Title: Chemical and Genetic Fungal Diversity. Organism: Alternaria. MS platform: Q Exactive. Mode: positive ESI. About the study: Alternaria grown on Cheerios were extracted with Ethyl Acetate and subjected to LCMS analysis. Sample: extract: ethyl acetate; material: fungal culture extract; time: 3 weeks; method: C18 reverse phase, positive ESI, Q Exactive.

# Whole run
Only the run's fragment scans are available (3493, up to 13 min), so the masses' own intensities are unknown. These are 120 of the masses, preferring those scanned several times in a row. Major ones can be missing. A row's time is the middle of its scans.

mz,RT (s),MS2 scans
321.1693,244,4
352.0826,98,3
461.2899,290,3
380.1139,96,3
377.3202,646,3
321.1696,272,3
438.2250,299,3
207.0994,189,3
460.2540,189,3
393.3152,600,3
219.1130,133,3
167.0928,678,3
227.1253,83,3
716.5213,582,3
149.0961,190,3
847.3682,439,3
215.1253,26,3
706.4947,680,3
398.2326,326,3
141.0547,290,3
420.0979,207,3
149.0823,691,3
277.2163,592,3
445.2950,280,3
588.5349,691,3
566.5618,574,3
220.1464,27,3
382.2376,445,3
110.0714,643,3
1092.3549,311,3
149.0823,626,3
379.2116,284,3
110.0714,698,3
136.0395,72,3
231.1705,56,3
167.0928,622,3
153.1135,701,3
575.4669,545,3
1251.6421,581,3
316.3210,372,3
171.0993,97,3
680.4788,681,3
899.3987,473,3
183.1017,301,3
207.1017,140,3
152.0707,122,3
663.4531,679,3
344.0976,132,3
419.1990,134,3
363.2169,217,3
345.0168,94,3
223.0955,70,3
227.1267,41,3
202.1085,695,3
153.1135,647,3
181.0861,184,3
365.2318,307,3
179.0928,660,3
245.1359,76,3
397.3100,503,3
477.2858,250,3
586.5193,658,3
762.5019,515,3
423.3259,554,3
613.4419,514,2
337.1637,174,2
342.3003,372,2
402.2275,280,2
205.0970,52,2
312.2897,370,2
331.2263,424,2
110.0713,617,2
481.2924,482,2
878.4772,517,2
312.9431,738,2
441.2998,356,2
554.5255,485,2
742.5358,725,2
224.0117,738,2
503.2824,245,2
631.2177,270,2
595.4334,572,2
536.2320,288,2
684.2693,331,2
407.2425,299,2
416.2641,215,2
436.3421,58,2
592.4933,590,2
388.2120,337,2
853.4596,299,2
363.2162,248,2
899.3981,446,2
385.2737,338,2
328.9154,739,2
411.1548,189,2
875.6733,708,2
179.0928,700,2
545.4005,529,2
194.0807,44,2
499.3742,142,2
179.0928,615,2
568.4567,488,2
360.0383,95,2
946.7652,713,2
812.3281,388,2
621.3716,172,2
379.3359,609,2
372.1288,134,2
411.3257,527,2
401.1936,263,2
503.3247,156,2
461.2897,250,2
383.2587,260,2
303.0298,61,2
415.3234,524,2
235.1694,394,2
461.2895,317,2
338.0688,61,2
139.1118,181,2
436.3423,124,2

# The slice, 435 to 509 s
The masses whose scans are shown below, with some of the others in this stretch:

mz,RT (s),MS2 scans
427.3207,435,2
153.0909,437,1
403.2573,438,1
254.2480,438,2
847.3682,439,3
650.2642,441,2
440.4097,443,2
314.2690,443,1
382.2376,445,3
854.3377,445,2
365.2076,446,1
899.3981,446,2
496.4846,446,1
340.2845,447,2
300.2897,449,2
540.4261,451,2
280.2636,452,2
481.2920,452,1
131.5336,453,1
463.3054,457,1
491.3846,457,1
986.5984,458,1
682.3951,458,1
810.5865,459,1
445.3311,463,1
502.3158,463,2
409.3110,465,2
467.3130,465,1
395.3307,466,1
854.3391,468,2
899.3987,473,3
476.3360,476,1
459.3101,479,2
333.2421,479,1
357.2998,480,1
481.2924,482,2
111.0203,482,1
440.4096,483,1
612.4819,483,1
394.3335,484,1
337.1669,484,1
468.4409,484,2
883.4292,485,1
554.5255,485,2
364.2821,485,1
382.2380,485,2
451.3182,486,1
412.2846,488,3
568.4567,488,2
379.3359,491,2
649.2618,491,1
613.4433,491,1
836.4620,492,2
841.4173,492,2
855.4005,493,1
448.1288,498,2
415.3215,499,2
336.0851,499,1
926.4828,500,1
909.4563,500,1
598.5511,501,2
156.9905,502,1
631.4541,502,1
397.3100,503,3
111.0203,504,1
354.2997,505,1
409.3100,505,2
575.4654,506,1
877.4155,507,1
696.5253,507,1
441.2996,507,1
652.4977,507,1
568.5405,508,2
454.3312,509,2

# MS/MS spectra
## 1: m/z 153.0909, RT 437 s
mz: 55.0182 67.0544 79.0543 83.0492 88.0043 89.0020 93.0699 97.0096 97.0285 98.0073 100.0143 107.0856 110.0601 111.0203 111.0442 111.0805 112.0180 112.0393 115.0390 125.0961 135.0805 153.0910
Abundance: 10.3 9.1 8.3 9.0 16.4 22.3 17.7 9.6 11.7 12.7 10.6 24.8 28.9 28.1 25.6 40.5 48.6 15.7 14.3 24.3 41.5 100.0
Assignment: Ion formula C9H13O2+; adduct and structure open.

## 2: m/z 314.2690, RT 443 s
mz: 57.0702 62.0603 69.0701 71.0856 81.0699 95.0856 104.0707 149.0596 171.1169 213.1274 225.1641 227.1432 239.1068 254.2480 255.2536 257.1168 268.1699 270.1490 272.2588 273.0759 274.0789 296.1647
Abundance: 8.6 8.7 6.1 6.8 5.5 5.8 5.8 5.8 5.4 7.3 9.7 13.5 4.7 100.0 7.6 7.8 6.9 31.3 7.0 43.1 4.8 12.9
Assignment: Likely formula C18H35NO3 ([M+H]+, ion C18H36NO3+).

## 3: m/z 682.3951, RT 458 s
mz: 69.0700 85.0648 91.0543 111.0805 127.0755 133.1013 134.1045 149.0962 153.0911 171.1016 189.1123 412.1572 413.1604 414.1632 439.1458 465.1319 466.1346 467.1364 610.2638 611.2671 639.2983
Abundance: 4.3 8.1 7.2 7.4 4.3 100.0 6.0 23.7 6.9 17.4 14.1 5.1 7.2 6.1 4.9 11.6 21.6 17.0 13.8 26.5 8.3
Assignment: Low-mass fragments fit 171.1016 C9H15O3+, 153.0911 C9H13O2+, 149.0962 C10H13O+, 133.1013 C10H13+, 111.0805 C7H11O+, 91.0543 C7H7+, 85.0648 C5H9O+. Tentative formulas, best first: C39H56NO9+ 0.17. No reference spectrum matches.

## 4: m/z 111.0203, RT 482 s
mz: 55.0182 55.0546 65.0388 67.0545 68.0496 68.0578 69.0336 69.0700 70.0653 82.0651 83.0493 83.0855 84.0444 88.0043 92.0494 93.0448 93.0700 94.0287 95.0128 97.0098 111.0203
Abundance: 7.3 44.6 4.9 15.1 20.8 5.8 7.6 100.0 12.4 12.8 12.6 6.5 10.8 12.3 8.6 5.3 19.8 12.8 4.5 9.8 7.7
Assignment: Low-mass fragments fit 55.0182 C3H3O+. Formula: undetermined. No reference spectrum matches.

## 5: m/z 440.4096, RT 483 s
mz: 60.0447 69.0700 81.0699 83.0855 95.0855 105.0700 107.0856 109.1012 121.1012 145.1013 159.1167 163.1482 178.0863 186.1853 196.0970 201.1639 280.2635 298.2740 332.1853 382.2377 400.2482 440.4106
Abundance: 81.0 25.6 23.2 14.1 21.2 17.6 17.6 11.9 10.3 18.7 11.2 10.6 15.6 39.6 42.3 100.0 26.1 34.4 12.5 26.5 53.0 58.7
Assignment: Likely formula C27H53NO3 ([M+H]+, ion C27H54NO3+). A better scan would help confirm this.
Structure candidates for C27H53NO3 [M+H]+, most likely first:
  CCCCCCCCCCCCCCCC(=O)OCCN1C(C)(C)CC(O)CC1(C)C (in silico) 18%
  something else 82%
Assigned peaks:
  440.4106 precursor
  298.2740 C18H36NO2+
  280.2635 C18H34NO+
  201.1639 C15H21+
  186.1853 C11H24NO+
  163.1482 C12H19+
  159.1167 C12H15+
  145.1013 C11H13+
  121.1012 C9H13+
  109.1012 C8H13+
  107.0856 C8H11+
  105.0700 C8H9+
  95.0855 C7H11+
  83.0855 C6H11+
  81.0699 C6H9+
  69.0700 C5H9+
  60.0447 C2H6NO+

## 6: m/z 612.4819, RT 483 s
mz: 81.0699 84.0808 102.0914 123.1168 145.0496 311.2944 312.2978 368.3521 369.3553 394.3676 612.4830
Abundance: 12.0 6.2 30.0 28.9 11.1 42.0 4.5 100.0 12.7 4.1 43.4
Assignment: Ion formula probably C35H66NO7+.
Structure candidates for C35H65NO7 [M+H]+, most likely first:
  CCCCCCCCCCCCCCCCCC(=O)OCCN1C(C)(C)CC(OC(=O)CCC(=O)OCCO)CC1(C)C (in silico) 20%
  something else 80%
Assigned peaks:
  612.4830 precursor
  394.3676 C25H48NO2+
  368.3521 C23H46NO2+
  311.2944 C20H39O2+
  145.0496 C6H9O4+
  123.1168 C9H15+
  102.0914 C5H12NO+
  84.0808 C5H10N+
  81.0699 C6H9+

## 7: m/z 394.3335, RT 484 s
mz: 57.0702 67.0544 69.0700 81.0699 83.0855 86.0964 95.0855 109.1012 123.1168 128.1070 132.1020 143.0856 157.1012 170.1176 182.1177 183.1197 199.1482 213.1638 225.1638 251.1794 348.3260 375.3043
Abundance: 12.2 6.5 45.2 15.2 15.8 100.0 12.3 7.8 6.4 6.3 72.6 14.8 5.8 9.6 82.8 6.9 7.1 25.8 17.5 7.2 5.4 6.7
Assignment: Likely formula C24H43NO3 ([M+H]+, ion C24H44NO3+). Likely class: Carboxylic acids and derivatives.
Assigned peaks:
  348.3260 C23H42NO+ (CH2O2 lost)
  213.1638 C16H21+
  199.1482 C15H19+
  182.1177 C10H16NO2+
  170.1176 C9H16NO2+
  157.1012 C12H13+
  143.0856 C11H11+
  132.1020 C6H14NO2+
  128.1070 C7H14NO+
  123.1168 C9H15+
  109.1012 C8H13+
  95.0855 C7H11+
  86.0964 C5H12N+
  83.0855 C6H11+
  81.0699 C6H9+
  69.0700 C5H9+
  67.0544 C5H7+
  57.0702 C4H9+

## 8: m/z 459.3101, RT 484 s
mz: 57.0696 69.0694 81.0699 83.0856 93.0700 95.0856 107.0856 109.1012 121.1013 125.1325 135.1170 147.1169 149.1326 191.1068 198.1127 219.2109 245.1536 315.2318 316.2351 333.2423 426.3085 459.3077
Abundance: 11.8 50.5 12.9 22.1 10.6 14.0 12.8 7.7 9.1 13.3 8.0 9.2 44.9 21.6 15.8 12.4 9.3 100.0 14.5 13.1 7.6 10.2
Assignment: Tentatively Chaxine B, CC(C)C(C)C=CC(C)C1CCC2C(=CC(=O)OC3(C)CCC(O)CC3=O)C(=O)CCC21C or a related isomer (C28H42O5, [M+H]+). Likely class: Prenol lipids.
Structure candidates for C28H42O5 [M+H]+, most likely first:
  Chaxine B, CC(C)C(C)C=CC(C)C1CCC2C(=CC(=O)OC3(C)CCC(O)CC3=O)C(=O)CCC21C 41%
  CC(C)C(C)C=CC(C)C1CCC2C(=CC(=O)OC3CCC(C)(O)C(=O)C3)C(=O)CCC21C 16%
  something else 43%
Assigned peaks:
  459.3077 precursor
  333.2423 C21H33O3+
  315.2318 C21H31O2+
  245.1536 C16H21O2+
  219.2109 C16H27+
  191.1068 C12H15O2+
  149.1326 C11H17+
  147.1169 C11H15+
  135.1170 C10H15+
  125.1325 C9H17+
  121.1013 C9H13+
  109.1012 C8H13+
  107.0856 C8H11+
  95.0856 C7H11+
  93.0700 C7H9+
  83.0856 C6H11+
  81.0699 C6H9+
  69.0694 C5H9+
  57.0696 C4H9+

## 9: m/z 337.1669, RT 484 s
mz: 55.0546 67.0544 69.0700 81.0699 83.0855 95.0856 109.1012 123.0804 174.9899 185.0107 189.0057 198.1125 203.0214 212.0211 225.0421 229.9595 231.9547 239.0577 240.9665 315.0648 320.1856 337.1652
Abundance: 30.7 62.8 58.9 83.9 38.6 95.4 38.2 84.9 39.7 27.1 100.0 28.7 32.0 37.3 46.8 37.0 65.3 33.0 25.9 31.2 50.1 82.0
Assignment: Low-mass fragments fit 123.0804 C8H11O+, 109.1012 C8H13+, 95.0856 C7H11+, 83.0855 C6H11+, 81.0699 C6H9+, 69.0700 C5H9+, 67.0544 C5H7+, 55.0546 C4H7+. Formula: undetermined. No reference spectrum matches.

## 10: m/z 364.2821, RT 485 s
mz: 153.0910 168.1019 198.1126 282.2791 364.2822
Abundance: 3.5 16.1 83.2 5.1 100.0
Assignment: Likely formula C20H39NO3 ([M+Na]+, ion C20H39NNaO3+).

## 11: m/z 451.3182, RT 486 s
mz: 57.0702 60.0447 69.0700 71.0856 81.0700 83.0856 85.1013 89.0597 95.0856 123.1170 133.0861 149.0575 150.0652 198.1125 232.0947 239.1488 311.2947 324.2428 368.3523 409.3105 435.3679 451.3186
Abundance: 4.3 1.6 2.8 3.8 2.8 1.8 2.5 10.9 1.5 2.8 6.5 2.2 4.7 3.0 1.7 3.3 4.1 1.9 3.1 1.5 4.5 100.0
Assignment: Likely formula C28H44O3 ([M+Na]+, ion C28H44NaO3+). A better scan would help confirm this.
Assigned peaks:
  451.3186 precursor
  409.3105 C28H41O2+
  324.2428 C21H33NaO+•
  311.2947 C20H39O2+
  149.0575 C7H10NaO2+
  123.1170 C9H15+
  95.0856 C7H11+
  85.1013 C6H13+
  83.0856 C6H11+
  81.0700 C6H9+
  71.0856 C5H11+
  69.0700 C5H9+
  57.0702 C4H9+

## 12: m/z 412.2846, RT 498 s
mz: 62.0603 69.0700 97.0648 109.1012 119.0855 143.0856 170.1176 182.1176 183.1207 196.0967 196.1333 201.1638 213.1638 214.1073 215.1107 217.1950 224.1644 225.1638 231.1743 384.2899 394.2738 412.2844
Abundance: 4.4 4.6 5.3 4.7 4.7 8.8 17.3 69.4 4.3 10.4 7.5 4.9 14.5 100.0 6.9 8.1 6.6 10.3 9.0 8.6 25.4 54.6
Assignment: Ion formula C26H38NO3+; adduct and structure open. Likely class: Prenol lipids.
Assigned peaks:
  412.2844 precursor
  394.2738 C26H36NO2+ (H2O lost)
  384.2899 C25H38NO2+ (CO lost)
  231.1743 C16H23O+
  225.1638 C17H21+
  224.1644 C13H22NO2+
  217.1950 C16H25+
  213.1638 C16H21+
  201.1638 C15H21+
  196.1333 C11H18NO2+
  196.0967 C10H14NO3+
  182.1176 C10H16NO2+
  170.1176 C9H16NO2+
  143.0856 C11H11+
  119.0855 C9H11+
  109.1012 C8H13+
  97.0648 C6H9O+
  69.0700 C5H9+
  62.0603 C2H8NO+

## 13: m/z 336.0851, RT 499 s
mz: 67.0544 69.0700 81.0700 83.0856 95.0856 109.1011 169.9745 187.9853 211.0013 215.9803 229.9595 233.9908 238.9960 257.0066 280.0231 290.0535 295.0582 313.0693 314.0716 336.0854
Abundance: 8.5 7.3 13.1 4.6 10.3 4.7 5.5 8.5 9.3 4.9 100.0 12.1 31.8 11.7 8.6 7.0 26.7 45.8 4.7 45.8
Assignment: Low-mass fragments fit 95.0856 C7H11+, 81.0700 C6H9+, 69.0700 C5H9+, 67.0544 C5H7+. Formula: undetermined. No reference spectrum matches.

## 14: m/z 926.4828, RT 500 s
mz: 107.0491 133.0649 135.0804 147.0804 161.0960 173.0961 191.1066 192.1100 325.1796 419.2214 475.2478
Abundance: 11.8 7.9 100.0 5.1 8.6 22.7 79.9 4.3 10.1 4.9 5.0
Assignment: [M+NH4]+ of C57H64O10; best candidate, uncertain: CC(C)(c1ccc(OCC(O)COc2ccc(C(C)(C)c3ccc(OCC4CO4)cc3)cc2)cc1)c1ccc(OCC(O)COc2ccc(C(C)(C)c3ccc(OCC4CO4)cc3)cc2)cc1. Likely class: Benzene and substituted derivatives.
Structure candidates for C57H64O10 [M+NH4]+, most likely first:
  CC(C)(c1ccc(OCC(O)COc2ccc(C(C)(C)c3ccc(OCC4CO4)cc3)cc2)cc1)c1ccc(OCC(O)COc2ccc(C(C)(C)c3ccc(OCC4CO4)cc3)cc2)cc1 65%
  something else 35%
Assigned peaks:
  475.2478 C30H35O5+
  419.2214 C27H31O4+
  325.1796 C21H25O3+
  191.1066 C12H15O2+
  173.0961 C12H13O+
  161.0960 C11H13O+
  147.0804 C10H11O+
  135.0804 C9H11O+
  133.0649 C9H9O+
  107.0491 C7H7O+

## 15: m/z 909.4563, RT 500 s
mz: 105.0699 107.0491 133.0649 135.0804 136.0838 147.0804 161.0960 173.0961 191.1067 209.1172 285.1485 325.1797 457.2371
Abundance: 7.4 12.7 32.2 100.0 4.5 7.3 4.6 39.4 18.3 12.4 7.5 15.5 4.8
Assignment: Comes out with scan 14, and the two masses fit one molecule, C57H64O10, as [M+NH4]+ there and [M+H]+ here. [M+H]+ of C57H64O10; best candidate, uncertain: CC(C)(c1ccc(OCC(O)COc2ccc(C(C)(C)c3ccc(OCC4CO4)cc3)cc2)cc1)c1ccc(OCC(O)COc2ccc(C(C)(C)c3ccc(OCC4CO4)cc3)cc2)cc1.
Structure candidates for C57H64O10 [M+H]+, most likely first:
  CC(C)(c1ccc(OCC(O)COc2ccc(C(C)(C)c3ccc(OCC4CO4)cc3)cc2)cc1)c1ccc(OCC(O)COc2ccc(C(C)(C)c3ccc(OCC4CO4)cc3)cc2)cc1 56%
  something else 44%
Assigned peaks:
  457.2371 C30H33O4+
  325.1797 C21H25O3+
  285.1485 C18H21O3+
  209.1172 C12H17O3+
  191.1067 C12H15O2+
  173.0961 C12H13O+
  161.0960 C11H13O+
  147.0804 C10H11O+
  135.0804 C9H11O+
  133.0649 C9H9O+
  107.0491 C7H7O+
  105.0699 C8H9+

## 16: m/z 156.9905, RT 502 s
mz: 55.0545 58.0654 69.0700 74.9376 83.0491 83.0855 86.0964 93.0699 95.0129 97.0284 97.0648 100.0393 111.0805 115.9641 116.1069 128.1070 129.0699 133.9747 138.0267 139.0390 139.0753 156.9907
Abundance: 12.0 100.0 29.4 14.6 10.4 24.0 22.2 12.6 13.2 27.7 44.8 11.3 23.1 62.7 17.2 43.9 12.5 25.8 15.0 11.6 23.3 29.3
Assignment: Formula: undetermined. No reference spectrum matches.

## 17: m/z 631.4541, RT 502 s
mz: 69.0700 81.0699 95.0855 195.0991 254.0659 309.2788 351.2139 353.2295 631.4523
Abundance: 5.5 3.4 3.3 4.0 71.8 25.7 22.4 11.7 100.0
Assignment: Ion formula probably C36H64NaO7+. A better scan would help confirm this.

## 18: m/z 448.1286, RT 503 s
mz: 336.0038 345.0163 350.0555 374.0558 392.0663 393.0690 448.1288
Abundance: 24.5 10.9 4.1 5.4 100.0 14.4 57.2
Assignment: Likely metal adduct ion.

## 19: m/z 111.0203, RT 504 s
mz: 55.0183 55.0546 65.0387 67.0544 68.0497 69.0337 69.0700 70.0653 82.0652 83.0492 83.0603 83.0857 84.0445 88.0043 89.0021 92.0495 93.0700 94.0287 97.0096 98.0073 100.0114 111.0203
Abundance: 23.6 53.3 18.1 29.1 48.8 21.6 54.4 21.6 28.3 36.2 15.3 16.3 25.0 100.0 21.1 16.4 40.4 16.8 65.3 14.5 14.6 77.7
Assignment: Low-mass fragments fit 55.0183 C3H3O+. Formula: undetermined. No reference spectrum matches.

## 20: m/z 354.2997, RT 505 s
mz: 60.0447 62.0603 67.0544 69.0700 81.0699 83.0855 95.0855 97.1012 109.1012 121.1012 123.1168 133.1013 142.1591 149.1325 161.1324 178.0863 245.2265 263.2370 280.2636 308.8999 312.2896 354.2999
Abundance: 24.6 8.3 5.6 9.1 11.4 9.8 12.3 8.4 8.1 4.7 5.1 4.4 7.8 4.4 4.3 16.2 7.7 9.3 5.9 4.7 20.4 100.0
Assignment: Likely formula C21H39NO3 ([M+H]+, ion C21H40NO3+). Likely class: Fatty Acyls.
Structure candidates, most likely first:
  methyl 10-acetamido-9-hydroxyoctadecanoate, CCCCCCCCC(NC(C)=O)C(O)CCCCCCCC(=O)OC as [M+H-H2O]+ 18%
  CCCCCCCCC1N=C(C)OC1CCCCCCCC(=O)OC as [M+H]+ 8%
  methyl 8-[(2S,3R)-1-acetyl-3-octylaziridin-2-yl]octanoate, CCCCCCCCC1C(CCCCCCCC(=O)OC)N1C(C)=O as [M+H]+ 7%
  CCCCCCCCC1OC(C)=NC1CCCCCCCC(=O)OC as [M+H]+ 6%
  something else 61%
Assigned peaks:
  354.2999 precursor
  312.2896 C19H38NO2+ (C2H2O lost)
  280.2636 C18H34NO+ (C3H6O2 lost)
  263.2370 C18H31O+ (C3H9NO2 lost)
  245.2265 C18H29+
  161.1324 C12H17+
  149.1325 C11H17+
  142.1591 C9H20N+
  133.1013 C10H13+
  123.1168 C9H15+
  121.1012 C9H13+
  109.1012 C8H13+
  97.1012 C7H13+
  95.0855 C7H11+
  83.0855 C6H11+
  81.0699 C6H9+
  69.0700 C5H9+
  67.0544 C5H7+
  62.0603 C2H8NO+
  60.0447 C2H6NO+

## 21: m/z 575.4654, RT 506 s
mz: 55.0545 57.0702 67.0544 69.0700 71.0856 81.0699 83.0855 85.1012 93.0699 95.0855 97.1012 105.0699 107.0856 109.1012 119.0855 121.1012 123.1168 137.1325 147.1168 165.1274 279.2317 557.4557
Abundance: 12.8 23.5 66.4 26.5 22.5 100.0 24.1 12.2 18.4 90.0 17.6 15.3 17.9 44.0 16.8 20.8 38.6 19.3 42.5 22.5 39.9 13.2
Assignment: Ion formula probably C36H63O5+.
Assigned peaks:
  557.4557 C36H61O4+ (H2O lost)
  279.2317 C18H31O2+
  165.1274 C11H17O+
  147.1168 C11H15+
  137.1325 C10H17+
  123.1168 C9H15+
  121.1012 C9H13+
  119.0855 C9H11+
  109.1012 C8H13+
  107.0856 C8H11+
  105.0699 C8H9+
  97.1012 C7H13+
  95.0855 C7H11+
  93.0699 C7H9+
  85.1012 C6H13+
  83.0855 C6H11+
  81.0699 C6H9+
  71.0856 C5H11+
  69.0700 C5H9+
  67.0544 C5H7+
  57.0702 C4H9+
  55.0545 C4H7+

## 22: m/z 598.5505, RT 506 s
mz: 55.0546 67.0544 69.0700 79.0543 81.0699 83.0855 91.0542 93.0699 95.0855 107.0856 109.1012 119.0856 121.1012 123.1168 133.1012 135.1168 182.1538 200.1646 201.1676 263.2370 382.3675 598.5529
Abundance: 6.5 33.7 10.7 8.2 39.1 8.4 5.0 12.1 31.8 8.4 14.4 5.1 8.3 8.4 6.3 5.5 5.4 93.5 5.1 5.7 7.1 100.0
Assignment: Low-mass fragments fit 135.1168 C10H15+, 133.1012 C10H13+, 123.1168 C9H15+, 121.1012 C9H13+, 119.0856 C9H11+, 109.1012 C8H13+, 107.0856 C8H11+, 95.0855 C7H11+, 93.0699 C7H9+, 91.0542 C7H7+, 83.0855 C6H11+, 81.0699 C6H9+, 79.0543 C6H7+, 69.0700 C5H9+, 67.0544 C5H7+, 55.0546 C4H7+. Formula: undetermined. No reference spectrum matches.

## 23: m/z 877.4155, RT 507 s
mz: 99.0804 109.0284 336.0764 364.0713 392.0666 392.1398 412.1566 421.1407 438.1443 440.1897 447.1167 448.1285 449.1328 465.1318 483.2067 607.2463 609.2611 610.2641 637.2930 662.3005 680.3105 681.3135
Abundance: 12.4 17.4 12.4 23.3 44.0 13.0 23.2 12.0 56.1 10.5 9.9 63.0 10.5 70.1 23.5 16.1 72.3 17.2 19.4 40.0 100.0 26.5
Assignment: Low-mass fragments fit 109.0284 C6H5O2+, 99.0804 C6H11O+. Formula: undetermined. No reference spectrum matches.

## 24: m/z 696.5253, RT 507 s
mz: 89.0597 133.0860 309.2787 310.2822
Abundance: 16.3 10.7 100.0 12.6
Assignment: Tentatively CCCCCCCCC=CCCCCCCCC(=O)OCCOCCOCCOCCOCCOCCOCCOCCOCCO or a related isomer (C36H70O11, [M+NH4]+). Likely class: Fatty Acyls.
Assigned peaks:
  309.2787 C20H37O2+
  133.0860 C6H13O3+
  89.0597 C4H9O2+

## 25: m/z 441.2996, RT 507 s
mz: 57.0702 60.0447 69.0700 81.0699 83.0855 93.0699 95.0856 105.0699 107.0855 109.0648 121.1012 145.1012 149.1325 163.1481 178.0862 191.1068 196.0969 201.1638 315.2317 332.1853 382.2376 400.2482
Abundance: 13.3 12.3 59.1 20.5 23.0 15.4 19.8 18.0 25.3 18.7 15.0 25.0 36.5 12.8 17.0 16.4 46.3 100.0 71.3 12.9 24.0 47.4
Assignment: Likely formula C28H40O4 ([M+H]+, ion C28H41O4+).
Assigned peaks:
  315.2317 C21H31O2+
  201.1638 C15H21+
  191.1068 C12H15O2+
  163.1481 C12H19+
  149.1325 C11H17+
  145.1012 C11H13+
  121.1012 C9H13+
  109.0648 C7H9O+
  107.0855 C8H11+
  105.0699 C8H9+
  95.0856 C7H11+
  93.0699 C7H9+
  83.0855 C6H11+
  81.0699 C6H9+
  69.0700 C5H9+
  57.0702 C4H9+

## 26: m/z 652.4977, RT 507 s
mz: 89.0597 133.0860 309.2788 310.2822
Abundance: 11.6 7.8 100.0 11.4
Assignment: Tentatively CCCCCCCCC=CCCCCCCCC(=O)OCCOCCOCCOCCOCCOCCOCCOCCO or a related isomer (C34H66O10, [M+NH4]+). Likely class: Fatty Acyls.
Assigned peaks:
  309.2788 C20H37O2+

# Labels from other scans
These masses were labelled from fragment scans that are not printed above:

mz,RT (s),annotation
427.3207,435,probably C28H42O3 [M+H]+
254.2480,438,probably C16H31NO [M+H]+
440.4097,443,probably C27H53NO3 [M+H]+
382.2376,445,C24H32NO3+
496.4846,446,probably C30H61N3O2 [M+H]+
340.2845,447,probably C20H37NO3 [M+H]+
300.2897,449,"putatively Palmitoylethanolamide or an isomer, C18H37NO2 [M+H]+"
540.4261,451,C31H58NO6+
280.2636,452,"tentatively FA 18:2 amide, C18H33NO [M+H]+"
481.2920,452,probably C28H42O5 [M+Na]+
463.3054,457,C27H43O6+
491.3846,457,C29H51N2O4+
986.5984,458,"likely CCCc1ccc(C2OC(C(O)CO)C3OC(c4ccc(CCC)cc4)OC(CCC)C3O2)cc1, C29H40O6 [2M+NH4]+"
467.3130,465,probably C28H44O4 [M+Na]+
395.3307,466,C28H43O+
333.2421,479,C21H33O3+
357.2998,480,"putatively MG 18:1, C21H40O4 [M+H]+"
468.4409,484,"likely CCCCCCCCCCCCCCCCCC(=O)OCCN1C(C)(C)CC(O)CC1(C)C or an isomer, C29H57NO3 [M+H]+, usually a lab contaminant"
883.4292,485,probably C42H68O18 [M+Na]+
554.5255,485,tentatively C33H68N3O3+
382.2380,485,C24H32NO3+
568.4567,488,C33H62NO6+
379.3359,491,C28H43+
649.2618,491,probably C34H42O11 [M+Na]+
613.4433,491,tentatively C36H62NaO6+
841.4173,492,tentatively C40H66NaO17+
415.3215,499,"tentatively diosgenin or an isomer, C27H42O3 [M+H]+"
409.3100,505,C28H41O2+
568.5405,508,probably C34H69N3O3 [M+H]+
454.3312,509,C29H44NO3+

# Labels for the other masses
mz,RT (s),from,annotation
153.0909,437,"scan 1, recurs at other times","probably C9H13O2+ (perhaps background, or a peak's tail)"
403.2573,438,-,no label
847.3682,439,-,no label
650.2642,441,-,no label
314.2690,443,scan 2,probably C18H35NO3 [M+H]+
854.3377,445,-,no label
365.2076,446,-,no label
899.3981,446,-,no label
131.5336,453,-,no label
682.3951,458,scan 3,no label
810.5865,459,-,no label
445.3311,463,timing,probably [M+H]+ of the molecule that gives 467.3130 (C28H44O4)
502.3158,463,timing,probably [M+NH4]+ of the molecule that gives 986.5984 (C29H40O6)
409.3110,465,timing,probably [M+H-2H2O]+ of the molecule that gives 467.3130 (C28H44O4)
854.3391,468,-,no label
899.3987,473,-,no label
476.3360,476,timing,probably [M+NH4]+ of the molecule that gives 459.3101 (tentatively Chaxine B or an isomer)
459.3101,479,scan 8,"tentatively Chaxine B or an isomer, C28H42O5 [M+H]+"
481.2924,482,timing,probably [M+Na]+ of the molecule that gives 459.3101 (tentatively Chaxine B or an isomer)
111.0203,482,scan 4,no label
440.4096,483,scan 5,probably C27H53NO3 [M+H]+
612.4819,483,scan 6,tentatively C35H66NO7+
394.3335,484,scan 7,probably C24H43NO3 [M+H]+
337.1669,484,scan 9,no label
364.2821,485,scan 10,probably C20H39NO3 [M+Na]+
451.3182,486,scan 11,probably C28H44O3 [M+Na]+
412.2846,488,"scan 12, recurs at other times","C26H38NO3+ (perhaps background, or a peak's tail)"
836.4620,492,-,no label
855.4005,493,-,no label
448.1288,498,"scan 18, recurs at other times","probably a metal adduct ion (perhaps background, or a peak's tail)"
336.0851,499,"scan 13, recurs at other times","no label (perhaps background, or a peak's tail)"
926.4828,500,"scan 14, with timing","probably [M+NH4]+ of the molecule that gives 909.4563 (C57H64O10), usually a lab contaminant"
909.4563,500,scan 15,"tentatively CC(C)(c1ccc(OCC(O)COc2ccc(C(C)(C)c3ccc(OCC4CO4)cc3)cc2)cc1)c1ccc(OCC(O)COc2ccc(C(C)(C)c3ccc(OCC4CO4)cc3)cc2)cc1, C57H64O10 [M+H]+, usually a lab contaminant"
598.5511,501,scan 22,no label
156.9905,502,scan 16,no label
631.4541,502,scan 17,tentatively C36H64NaO7+
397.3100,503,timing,probably [M+H-H2O]+ of the molecule that gives 415.3215 (tentatively diosgenin or an isomer)
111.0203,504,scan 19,no label
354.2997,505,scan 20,probably C21H39NO3 [M+H]+
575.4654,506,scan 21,tentatively C36H63O5+
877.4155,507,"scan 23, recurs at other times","no label (perhaps background, or a peak's tail)"
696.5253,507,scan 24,"tentatively CCCCCCCCC=CCCCCCCCC(=O)OCCOCCOCCOCCOCCOCCOCCOCCOCCO or an isomer, C36H70O11 [M+NH4]+, usually a lab contaminant"
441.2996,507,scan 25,probably C28H40O4 [M+H]+
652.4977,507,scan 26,"tentatively CCCCCCCCC=CCCCCCCCC(=O)OCCOCCOCCOCCOCCOCCOCCOCCO or an isomer, C34H66O10 [M+NH4]+, usually a lab contaminant"

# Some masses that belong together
- At 458 s, 2 masses probably come from one molecule, likely CCCc1ccc(C2OC(C(O)CO)C3OC(c4ccc(CCC)cc4)OC(CCC)C3O2)cc1 (C29H40O6): 986.5984 [2M+NH4]+ and 502.3158 [M+NH4]+.
- At 465 s, 3 masses probably come from one molecule, C28H44O4: 467.3130 [M+Na]+, 445.3311 [M+H]+ and 409.3110 [M+H-2H2O]+.
- At 479 s, 3 masses probably come from one molecule, tentatively Chaxine B or an isomer (C28H42O5): 459.3101 [M+H]+, 481.2924 [M+Na]+ and 476.3360 [M+NH4]+.
- At 499 s, 2 masses probably come from one molecule, tentatively diosgenin or an isomer (C27H42O3): 415.3215 [M+H]+ and 397.3100 [M+H-H2O]+.
- At 500 s, 2 masses probably come from one molecule, tentatively CC(C)(c1ccc(OCC(O)COc2ccc(C(C)(C)c3ccc(OCC4CO4)cc3)cc2)cc1)c1ccc(OCC(O)COc2ccc(C(C)(C)c3ccc(OCC4CO4)cc3)cc2)cc1 (C57H64O10), usually a lab contaminant: 909.4563 [M+H]+ and 926.4828 [M+NH4]+.